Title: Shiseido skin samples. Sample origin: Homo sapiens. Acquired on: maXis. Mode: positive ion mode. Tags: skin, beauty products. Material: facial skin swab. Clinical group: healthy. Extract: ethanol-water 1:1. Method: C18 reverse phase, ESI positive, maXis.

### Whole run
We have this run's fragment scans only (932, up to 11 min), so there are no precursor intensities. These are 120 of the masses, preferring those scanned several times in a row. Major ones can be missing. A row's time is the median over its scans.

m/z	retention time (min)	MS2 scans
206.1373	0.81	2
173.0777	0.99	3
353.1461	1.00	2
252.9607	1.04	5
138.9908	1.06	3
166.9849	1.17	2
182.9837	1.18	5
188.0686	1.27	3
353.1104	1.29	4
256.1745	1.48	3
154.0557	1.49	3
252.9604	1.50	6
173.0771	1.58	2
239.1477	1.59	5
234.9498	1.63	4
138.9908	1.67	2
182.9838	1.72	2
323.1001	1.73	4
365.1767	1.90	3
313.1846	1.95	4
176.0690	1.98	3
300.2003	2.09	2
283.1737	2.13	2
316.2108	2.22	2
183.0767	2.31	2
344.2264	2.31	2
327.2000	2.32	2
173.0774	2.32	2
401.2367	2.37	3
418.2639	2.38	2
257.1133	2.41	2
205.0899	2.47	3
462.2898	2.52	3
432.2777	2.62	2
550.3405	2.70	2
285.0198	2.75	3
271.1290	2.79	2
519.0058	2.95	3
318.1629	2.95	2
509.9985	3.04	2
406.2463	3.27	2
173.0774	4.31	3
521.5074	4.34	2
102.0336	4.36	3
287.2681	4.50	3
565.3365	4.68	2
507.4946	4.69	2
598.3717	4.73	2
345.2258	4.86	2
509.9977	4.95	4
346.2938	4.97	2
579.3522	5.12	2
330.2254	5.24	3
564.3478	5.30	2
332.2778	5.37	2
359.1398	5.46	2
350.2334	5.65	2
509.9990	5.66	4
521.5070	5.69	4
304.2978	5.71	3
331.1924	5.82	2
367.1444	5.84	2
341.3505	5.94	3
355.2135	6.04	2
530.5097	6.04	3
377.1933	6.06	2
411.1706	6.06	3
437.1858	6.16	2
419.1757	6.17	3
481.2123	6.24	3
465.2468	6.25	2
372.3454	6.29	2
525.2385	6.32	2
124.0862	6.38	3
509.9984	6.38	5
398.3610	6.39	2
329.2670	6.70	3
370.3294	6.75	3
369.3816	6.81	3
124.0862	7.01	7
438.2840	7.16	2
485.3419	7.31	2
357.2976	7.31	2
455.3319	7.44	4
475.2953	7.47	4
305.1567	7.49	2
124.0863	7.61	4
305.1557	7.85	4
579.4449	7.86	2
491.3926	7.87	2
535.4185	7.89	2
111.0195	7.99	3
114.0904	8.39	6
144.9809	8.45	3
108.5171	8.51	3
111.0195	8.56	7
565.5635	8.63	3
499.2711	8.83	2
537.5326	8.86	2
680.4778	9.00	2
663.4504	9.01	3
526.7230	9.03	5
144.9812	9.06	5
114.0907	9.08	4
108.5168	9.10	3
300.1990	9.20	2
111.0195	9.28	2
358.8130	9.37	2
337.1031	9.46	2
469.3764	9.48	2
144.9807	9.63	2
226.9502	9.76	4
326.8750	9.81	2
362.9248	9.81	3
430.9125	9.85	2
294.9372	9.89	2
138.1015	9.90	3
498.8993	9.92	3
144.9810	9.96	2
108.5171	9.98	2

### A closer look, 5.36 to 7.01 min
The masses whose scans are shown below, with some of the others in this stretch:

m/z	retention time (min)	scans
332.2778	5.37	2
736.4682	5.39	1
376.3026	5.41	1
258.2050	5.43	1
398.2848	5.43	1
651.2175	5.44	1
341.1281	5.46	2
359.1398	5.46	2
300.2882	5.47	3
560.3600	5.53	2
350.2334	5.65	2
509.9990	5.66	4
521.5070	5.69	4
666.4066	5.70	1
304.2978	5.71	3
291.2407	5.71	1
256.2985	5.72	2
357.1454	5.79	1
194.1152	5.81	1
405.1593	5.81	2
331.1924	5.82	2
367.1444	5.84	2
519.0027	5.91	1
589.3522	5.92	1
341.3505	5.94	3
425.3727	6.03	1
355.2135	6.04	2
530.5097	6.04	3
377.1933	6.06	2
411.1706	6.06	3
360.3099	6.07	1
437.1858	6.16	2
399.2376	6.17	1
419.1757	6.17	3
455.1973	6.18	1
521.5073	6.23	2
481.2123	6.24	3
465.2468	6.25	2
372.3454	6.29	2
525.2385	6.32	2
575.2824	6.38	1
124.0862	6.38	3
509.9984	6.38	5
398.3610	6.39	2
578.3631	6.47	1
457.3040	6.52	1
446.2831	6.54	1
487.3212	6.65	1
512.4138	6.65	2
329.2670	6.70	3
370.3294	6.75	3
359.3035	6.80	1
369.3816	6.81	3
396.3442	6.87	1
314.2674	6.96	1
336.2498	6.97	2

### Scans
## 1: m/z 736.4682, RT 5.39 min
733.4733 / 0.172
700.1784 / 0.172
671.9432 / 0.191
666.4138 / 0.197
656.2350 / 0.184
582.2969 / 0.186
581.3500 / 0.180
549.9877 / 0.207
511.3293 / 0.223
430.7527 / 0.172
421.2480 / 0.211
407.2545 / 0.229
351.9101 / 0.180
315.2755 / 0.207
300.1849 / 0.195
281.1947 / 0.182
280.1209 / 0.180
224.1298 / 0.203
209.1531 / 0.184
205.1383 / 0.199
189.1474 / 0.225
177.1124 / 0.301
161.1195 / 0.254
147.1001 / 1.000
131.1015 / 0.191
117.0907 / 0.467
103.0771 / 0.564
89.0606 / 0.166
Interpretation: Fragments with one fitting formula: 103.0771 C5H11O2+, 89.0606 C4H9O2+. Often a marker: 89.0606 (polyethylene glycol unit); isomers are possible.

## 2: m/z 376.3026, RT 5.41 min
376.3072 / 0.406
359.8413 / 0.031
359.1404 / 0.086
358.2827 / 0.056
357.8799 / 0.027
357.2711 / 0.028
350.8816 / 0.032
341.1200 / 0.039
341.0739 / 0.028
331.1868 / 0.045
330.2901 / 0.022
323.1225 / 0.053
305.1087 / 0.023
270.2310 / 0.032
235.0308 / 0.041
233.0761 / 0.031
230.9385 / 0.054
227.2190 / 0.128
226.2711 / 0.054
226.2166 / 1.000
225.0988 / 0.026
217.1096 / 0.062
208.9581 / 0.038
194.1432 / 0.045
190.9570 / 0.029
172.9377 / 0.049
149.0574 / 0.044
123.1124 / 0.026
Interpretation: C20H42NO5+; most likely C20H41NO5 as [M+H]+. No structure assigned. This scan alone may not settle the call. (p = 0.76).
Peaks: 376.3072 = C20H42NO5+ (precursor) | 226.2166 = C14H28NO+

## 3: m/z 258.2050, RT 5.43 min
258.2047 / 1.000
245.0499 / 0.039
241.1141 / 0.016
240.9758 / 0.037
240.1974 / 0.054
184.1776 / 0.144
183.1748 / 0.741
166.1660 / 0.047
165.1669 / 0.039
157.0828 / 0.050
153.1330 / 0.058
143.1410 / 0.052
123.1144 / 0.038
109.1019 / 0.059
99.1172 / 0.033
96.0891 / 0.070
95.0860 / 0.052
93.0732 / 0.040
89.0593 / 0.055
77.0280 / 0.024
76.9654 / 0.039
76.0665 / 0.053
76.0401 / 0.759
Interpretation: [M+H]+ of C14H27NO3; a weak lead is N-Lauroylglycine, CCCCCCCCCCCC(=O)NCC(=O)O or something close to it. This scan alone may not settle the call. (p = 0.64).
Peaks: 258.2047 = C14H28NO3+ (precursor) | 240.1974 = C14H26NO2+ (loss of H2O) | 183.1748 = C12H23O+ (loss of C2H5NO2) | 109.1019 = C8H13+ | 99.1172 = C7H15+ | 95.0860 = C7H11+ | 76.0401 = C2H6NO2+

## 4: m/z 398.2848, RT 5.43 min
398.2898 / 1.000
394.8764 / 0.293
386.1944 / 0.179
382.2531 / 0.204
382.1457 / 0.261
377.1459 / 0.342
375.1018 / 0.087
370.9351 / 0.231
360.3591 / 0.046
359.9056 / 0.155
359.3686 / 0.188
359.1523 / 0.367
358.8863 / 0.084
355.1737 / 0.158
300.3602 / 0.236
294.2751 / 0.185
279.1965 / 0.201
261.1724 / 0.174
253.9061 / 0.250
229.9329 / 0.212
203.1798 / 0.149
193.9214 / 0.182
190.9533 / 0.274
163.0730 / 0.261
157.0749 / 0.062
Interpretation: Comes out with scan 2, and the two masses fit one molecule, C20H41NO5, as [M+H]+ there and [M+Na]+ here. That would make the ion C20H41NNaO5+.

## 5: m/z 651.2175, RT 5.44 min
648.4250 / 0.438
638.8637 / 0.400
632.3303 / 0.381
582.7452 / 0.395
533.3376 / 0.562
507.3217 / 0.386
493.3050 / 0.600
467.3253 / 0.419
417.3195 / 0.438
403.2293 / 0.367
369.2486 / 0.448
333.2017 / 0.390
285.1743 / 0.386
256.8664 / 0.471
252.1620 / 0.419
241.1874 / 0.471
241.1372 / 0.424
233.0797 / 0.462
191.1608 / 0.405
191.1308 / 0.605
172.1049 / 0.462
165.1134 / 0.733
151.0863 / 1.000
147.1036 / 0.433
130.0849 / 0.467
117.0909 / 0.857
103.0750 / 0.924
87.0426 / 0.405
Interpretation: Best ion formula, uncertain: C36H36NaO10+. Another ion of the same compound would help confirm this. Some main peaks are unassigned, so the spectrum may be mixed.

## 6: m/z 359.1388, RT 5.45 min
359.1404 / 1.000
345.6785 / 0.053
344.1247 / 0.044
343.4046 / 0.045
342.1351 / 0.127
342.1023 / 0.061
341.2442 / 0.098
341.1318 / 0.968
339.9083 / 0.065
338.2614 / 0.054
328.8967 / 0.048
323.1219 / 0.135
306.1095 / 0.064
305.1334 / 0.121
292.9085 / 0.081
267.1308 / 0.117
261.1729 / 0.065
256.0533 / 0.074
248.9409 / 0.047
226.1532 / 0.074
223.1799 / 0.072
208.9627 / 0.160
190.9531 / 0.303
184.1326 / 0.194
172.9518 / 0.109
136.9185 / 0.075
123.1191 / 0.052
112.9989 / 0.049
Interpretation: Best ion formula, uncertain: C22H19N2O3+. Another ion of the same compound would help confirm this. (p = 0.54).
Peaks: 359.1404 = C22H19N2O3+ (precursor) | 341.1318 = C22H17N2O2+ (loss of H2O) | 323.1219 = C22H15N2O+ (loss of 2 H2O) | 306.1095 = C19H16NO3+ (loss of C3H3N) | 112.9989 = C3HN2O3+

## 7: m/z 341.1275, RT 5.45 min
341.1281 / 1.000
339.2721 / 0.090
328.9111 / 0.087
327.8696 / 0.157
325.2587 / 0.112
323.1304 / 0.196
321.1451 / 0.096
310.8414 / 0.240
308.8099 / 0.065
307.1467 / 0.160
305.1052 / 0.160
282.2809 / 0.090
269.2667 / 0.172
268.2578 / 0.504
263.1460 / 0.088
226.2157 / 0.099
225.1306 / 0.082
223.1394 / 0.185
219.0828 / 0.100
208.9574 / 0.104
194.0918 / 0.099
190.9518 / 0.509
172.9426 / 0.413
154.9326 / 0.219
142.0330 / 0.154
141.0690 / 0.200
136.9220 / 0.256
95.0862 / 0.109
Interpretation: Mass differences fit 2 H2O to 305.1052. Fragments with one fitting formula: 95.0862 C7H11+.

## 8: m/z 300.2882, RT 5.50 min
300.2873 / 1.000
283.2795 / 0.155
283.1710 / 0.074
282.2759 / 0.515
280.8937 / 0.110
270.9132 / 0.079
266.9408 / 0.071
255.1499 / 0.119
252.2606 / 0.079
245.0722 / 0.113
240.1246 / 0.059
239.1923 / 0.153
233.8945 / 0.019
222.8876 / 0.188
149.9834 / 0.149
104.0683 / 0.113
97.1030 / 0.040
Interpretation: Best ion formula, uncertain: C18H38NO2+. This scan alone may not settle the call.

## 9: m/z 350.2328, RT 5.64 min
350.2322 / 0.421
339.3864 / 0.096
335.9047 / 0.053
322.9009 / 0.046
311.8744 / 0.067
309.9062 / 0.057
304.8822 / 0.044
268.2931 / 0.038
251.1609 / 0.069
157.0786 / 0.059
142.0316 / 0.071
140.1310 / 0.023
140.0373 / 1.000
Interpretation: [M+H]+ of C17H35NO4S; a weak lead is 2-[methyl(tetradecanoyl)amino]ethanesulfonic acid, CCCCCCCCCCCCCC(=O)N(C)CCS(=O)(=O)O or something close to it. This scan alone may not settle the call. (p = 0.62).
Peaks: 350.2322 = C17H36NO4S+ (precursor) | 142.0316 = C6H8NOS+ | 140.0373 = C3H10NO3S+

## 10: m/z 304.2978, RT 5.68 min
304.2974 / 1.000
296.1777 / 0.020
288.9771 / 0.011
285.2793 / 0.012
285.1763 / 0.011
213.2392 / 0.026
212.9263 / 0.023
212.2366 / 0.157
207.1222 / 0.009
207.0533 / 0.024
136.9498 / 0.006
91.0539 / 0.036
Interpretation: Ion formula C21H38N+; adduct and structure open. This scan alone may not settle the call. (p = 0.97).
Peaks: 304.2974 = C21H38N+ (precursor) | 212.2366 = C14H30N+ (loss of C7H8) | 91.0539 = C7H7+

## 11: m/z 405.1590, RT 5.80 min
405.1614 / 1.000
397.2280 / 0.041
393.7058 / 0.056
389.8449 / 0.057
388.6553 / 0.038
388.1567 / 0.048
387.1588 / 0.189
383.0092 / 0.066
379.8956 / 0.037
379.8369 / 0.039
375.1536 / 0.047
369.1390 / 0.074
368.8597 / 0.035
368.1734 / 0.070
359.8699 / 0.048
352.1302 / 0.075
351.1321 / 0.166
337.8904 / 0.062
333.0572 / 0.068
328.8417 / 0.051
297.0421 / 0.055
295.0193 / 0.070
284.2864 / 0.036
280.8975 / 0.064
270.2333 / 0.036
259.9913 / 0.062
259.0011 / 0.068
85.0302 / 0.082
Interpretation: Mass differences fit 2 H2O to 369.1390. Fragments with one fitting formula: 85.0302 C4H5O2+.

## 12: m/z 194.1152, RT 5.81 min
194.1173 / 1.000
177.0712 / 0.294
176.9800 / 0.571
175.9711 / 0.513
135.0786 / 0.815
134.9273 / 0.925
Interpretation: Best ion formula, uncertain: C11H16NO2+. This scan alone may not settle the call. Some main peaks are unassigned, so the spectrum may be mixed.

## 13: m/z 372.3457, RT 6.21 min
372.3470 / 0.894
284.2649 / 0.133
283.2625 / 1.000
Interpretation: Ion formula C22H46NO3+; adduct and structure open. (p = 0.98).
Peaks: 372.3470 = C22H46NO3+ (precursor) | 283.2625 = C18H35O2+ (loss of C4H11NO)

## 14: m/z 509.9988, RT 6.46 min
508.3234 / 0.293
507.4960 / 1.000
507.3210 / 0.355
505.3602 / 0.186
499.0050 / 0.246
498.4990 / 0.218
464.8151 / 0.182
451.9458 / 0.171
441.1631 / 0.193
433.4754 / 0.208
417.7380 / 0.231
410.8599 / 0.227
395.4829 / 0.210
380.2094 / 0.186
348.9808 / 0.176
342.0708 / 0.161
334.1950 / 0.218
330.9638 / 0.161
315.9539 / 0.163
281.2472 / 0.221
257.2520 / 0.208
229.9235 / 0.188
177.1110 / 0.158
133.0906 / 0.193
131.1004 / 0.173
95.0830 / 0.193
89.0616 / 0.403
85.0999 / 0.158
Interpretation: Fragments with one fitting formula: 89.0616 C4H9O2+, 85.0999 C6H13+. Often a marker: 89.0616 (polyethylene glycol unit); isomers are possible.

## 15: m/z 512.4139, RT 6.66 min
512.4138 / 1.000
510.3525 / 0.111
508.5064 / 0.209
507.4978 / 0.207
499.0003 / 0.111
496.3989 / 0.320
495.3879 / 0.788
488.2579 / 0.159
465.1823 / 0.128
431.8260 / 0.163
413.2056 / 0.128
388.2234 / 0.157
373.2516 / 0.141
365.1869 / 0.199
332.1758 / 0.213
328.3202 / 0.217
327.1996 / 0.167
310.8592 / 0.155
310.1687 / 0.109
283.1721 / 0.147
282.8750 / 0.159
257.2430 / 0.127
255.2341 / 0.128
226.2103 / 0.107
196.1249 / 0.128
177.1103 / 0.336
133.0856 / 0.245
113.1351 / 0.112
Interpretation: Ion formula C26H58NO8+; adduct and structure open. This scan alone may not settle the call.

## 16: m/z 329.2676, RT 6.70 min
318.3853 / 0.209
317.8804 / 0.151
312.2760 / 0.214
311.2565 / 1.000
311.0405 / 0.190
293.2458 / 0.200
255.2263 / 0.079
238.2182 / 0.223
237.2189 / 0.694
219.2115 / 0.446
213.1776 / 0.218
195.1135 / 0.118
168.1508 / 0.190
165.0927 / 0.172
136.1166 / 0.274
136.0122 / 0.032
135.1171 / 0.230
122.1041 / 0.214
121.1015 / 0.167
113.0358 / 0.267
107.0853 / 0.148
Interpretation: C19H37O4+; most likely C19H36O4 as [M+H]+. No structure assigned. (p = 0.75).
Peaks: 311.2565 = C19H35O3+ (loss of H2O) | 293.2458 = C19H33O2+ (loss of 2 H2O) | 237.2189 = C16H29O+ (loss of C3H8O3) | 219.2115 = C16H27+ | 165.0927 = C10H13O2+ | 135.1171 = C10H15+ | 121.1015 = C9H13+ | 107.0853 = C8H11+

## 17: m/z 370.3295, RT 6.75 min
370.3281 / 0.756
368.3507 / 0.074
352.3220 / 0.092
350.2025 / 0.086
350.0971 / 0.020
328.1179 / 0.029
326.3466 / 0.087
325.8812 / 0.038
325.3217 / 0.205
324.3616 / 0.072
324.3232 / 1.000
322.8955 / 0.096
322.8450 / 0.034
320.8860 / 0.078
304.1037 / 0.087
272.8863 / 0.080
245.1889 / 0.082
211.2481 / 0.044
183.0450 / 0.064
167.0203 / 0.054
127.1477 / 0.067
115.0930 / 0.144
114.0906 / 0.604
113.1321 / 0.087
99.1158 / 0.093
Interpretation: Best ion formula, uncertain: C22H44NO3+. (p = 0.76).
Peaks: 370.3281 = C22H44NO3+ (precursor) | 352.3220 = C22H42NO2+ (loss of H2O) | 324.3232 = C21H42NO+ (loss of CH2O2) | 127.1477 = C9H19+ | 114.0906 = C6H12NO+ | 113.1321 = C8H17+ | 99.1158 = C7H15+

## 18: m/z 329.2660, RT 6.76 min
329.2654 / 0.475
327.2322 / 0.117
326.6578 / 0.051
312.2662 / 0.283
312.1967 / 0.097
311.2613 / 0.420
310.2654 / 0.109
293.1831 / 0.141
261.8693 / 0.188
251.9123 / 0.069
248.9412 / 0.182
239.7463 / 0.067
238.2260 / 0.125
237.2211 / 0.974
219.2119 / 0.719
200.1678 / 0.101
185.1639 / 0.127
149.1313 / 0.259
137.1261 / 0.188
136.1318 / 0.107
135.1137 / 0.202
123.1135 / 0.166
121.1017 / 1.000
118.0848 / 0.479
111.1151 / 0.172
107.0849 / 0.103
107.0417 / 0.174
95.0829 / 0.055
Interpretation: Likely the lipid MG 16:1 (C19H36O4, [M+H]+). (p = 0.70).
Peaks: 329.2654 = C19H37O4+ (precursor) | 311.2613 = C19H35O3+ (loss of H2O) | 237.2211 = C16H29O+ (loss of C3H8O3) | 219.2119 = C16H27+ | 149.1313 = C11H17+ | 121.1017 = C9H13+ | 111.1151 = C8H15+ | 107.0849 = C8H11+

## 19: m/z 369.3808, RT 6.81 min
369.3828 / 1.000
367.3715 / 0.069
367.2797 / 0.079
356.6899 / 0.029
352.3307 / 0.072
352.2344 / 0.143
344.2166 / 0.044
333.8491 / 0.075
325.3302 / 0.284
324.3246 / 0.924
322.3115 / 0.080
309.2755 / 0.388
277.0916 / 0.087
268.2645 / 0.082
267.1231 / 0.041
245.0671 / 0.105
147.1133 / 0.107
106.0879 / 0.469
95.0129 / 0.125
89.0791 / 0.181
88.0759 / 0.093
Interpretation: Ion formula C23H49N2O+; adduct and structure open. This scan alone may not settle the call.

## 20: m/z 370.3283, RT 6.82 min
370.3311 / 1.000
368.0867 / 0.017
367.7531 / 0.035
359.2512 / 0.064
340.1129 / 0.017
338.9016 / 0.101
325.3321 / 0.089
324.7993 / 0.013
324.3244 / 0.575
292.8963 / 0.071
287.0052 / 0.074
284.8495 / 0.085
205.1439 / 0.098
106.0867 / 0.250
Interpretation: Ion formula C22H44NO3+; adduct and structure open. This scan alone may not settle the call. (p = 0.93).
Peaks: 370.3311 = C22H44NO3+ (precursor) | 324.3244 = C21H42NO+ (loss of CH2O2) | 106.0867 = C4H12NO2+

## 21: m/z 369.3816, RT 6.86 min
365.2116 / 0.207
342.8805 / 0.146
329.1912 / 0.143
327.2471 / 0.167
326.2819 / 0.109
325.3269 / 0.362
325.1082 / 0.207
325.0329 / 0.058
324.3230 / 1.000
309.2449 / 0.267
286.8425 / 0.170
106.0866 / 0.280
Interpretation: Ion formula C23H49N2O+; adduct and structure open. This scan alone may not settle the call.

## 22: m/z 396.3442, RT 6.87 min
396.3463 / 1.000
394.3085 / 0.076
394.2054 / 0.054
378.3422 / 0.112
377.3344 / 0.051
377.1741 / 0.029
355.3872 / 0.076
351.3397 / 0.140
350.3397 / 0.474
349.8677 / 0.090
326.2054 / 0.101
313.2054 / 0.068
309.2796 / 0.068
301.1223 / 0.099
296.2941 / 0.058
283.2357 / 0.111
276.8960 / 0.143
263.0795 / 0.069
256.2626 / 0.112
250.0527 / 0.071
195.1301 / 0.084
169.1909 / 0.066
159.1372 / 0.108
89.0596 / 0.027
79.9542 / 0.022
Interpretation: Mass differences fit CH2O2 to 350.3397. Fragments with one fitting formula: 89.0596 C4H9O2+.

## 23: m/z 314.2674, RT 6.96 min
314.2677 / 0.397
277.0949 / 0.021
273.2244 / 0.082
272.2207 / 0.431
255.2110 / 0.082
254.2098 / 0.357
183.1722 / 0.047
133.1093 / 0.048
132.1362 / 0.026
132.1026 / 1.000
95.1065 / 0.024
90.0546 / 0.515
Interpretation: C18H36NO3+; most likely C18H35NO3 as [M+H]+. No structure assigned. (p = 0.99).
Peaks: 314.2677 = C18H36NO3+ (precursor) | 272.2207 = C15H30NO3+ (loss of C3H6) | 254.2098 = C15H28NO2+ (loss of C3H8O) | 132.1026 = C6H14NO2+ | 90.0546 = C3H8NO2+

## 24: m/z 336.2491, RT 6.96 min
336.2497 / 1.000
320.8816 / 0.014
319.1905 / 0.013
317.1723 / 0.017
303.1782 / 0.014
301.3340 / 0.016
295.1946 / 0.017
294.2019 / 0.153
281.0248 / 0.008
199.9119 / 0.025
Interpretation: Comes out with scan 23, and together they fit one molecule, C18H35NO3, as [M+H]+ there and [M+Na]+ here. [M+Na]+ of C18H35NO3; probably N-palmitoylglycine, CCCCCCCCCCCCCCCC(=O)NCC(=O)O or a near isomer. Another ion of the same compound would help confirm this. (p = 0.72).
Peaks: 336.2497 = C18H35NNaO3+ (precursor) | 294.2019 = C15H29NNaO3+ (loss of C3H6)

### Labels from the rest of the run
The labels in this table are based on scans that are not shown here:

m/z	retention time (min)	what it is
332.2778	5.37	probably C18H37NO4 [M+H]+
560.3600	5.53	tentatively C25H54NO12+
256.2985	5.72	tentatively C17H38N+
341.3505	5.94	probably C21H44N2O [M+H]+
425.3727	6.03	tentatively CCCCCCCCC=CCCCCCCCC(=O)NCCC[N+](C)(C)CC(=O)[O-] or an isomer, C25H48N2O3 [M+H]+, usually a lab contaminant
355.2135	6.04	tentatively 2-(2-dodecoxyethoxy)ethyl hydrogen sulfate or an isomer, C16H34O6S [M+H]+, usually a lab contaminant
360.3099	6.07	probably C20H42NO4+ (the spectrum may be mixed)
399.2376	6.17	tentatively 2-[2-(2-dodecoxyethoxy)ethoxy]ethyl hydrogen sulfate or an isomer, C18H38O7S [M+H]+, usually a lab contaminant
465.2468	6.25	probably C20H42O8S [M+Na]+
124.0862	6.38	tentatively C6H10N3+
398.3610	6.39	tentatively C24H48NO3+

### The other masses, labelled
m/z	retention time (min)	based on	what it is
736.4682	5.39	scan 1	not assigned
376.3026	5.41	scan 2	probably C20H41NO5 [M+H]+
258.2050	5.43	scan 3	tentatively N-Lauroylglycine or an isomer, C14H27NO3 [M+H]+
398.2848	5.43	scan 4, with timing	probably [M+Na]+ of the molecule that gives 376.3026 (C20H41NO5)
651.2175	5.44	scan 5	tentatively C36H36NaO10+ (the spectrum may be mixed)
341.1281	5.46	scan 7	not assigned
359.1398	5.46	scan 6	tentatively C22H19N2O3+
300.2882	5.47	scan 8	tentatively C18H38NO2+
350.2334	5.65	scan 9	tentatively 2-[methyl(tetradecanoyl)amino]ethanesulfonic acid or an isomer, C17H35NO4S [M+H]+
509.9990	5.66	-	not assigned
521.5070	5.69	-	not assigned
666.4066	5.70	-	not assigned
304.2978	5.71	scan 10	probably C21H38N+
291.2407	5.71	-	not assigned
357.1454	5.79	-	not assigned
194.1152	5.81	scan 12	tentatively C11H16NO2+ (the spectrum may be mixed)
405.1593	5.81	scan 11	not assigned
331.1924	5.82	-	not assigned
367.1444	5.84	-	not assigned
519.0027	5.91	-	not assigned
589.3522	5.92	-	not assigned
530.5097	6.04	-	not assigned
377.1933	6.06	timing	probably [M+Na]+ of the molecule that gives 355.2135 (tentatively 2-(2-dodecoxyethoxy)ethyl hydrogen sulfate or an isomer), usually a lab contaminant
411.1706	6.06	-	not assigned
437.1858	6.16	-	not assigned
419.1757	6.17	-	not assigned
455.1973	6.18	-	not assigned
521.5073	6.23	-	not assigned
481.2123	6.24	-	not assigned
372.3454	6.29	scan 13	C22H46NO3+
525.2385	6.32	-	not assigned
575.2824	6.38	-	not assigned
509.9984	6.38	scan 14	not assigned
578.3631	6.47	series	likely a PEG-type polymer or detergent, in a series with steps of C2H4O
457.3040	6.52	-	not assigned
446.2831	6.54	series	likely a PEG-type polymer or detergent, in a series with steps of C2H4O
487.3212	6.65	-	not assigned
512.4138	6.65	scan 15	probably C26H58NO8+
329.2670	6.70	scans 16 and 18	likely MG 16:1, C19H36O4 [M+H]+
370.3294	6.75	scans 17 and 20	tentatively C22H44NO3+
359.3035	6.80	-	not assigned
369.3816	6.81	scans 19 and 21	probably C23H49N2O+
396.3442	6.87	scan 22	not assigned
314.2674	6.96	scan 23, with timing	probably [M+H]+ of the molecule that gives 336.2498 (likely N-palmitoylglycine or an isomer)
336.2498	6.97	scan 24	likely N-palmitoylglycine or an isomer, C18H35NO3 [M+Na]+

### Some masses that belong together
- At 5.41 min, 2 masses probably come from one molecule, C20H41NO5: 376.3026 [M+H]+ and 398.2848 [M+Na]+.
- At 6.04 min, 2 masses probably come from one molecule, tentatively 2-(2-dodecoxyethoxy)ethyl hydrogen sulfate or an isomer (C16H34O6S), usually a lab contaminant: 355.2135 [M+H]+ and 377.1933 [M+Na]+.
- At 6.97 min, 2 masses probably come from one molecule, likely N-palmitoylglycine or an isomer (C18H35NO3): 336.2498 [M+Na]+ and 314.2674 [M+H]+.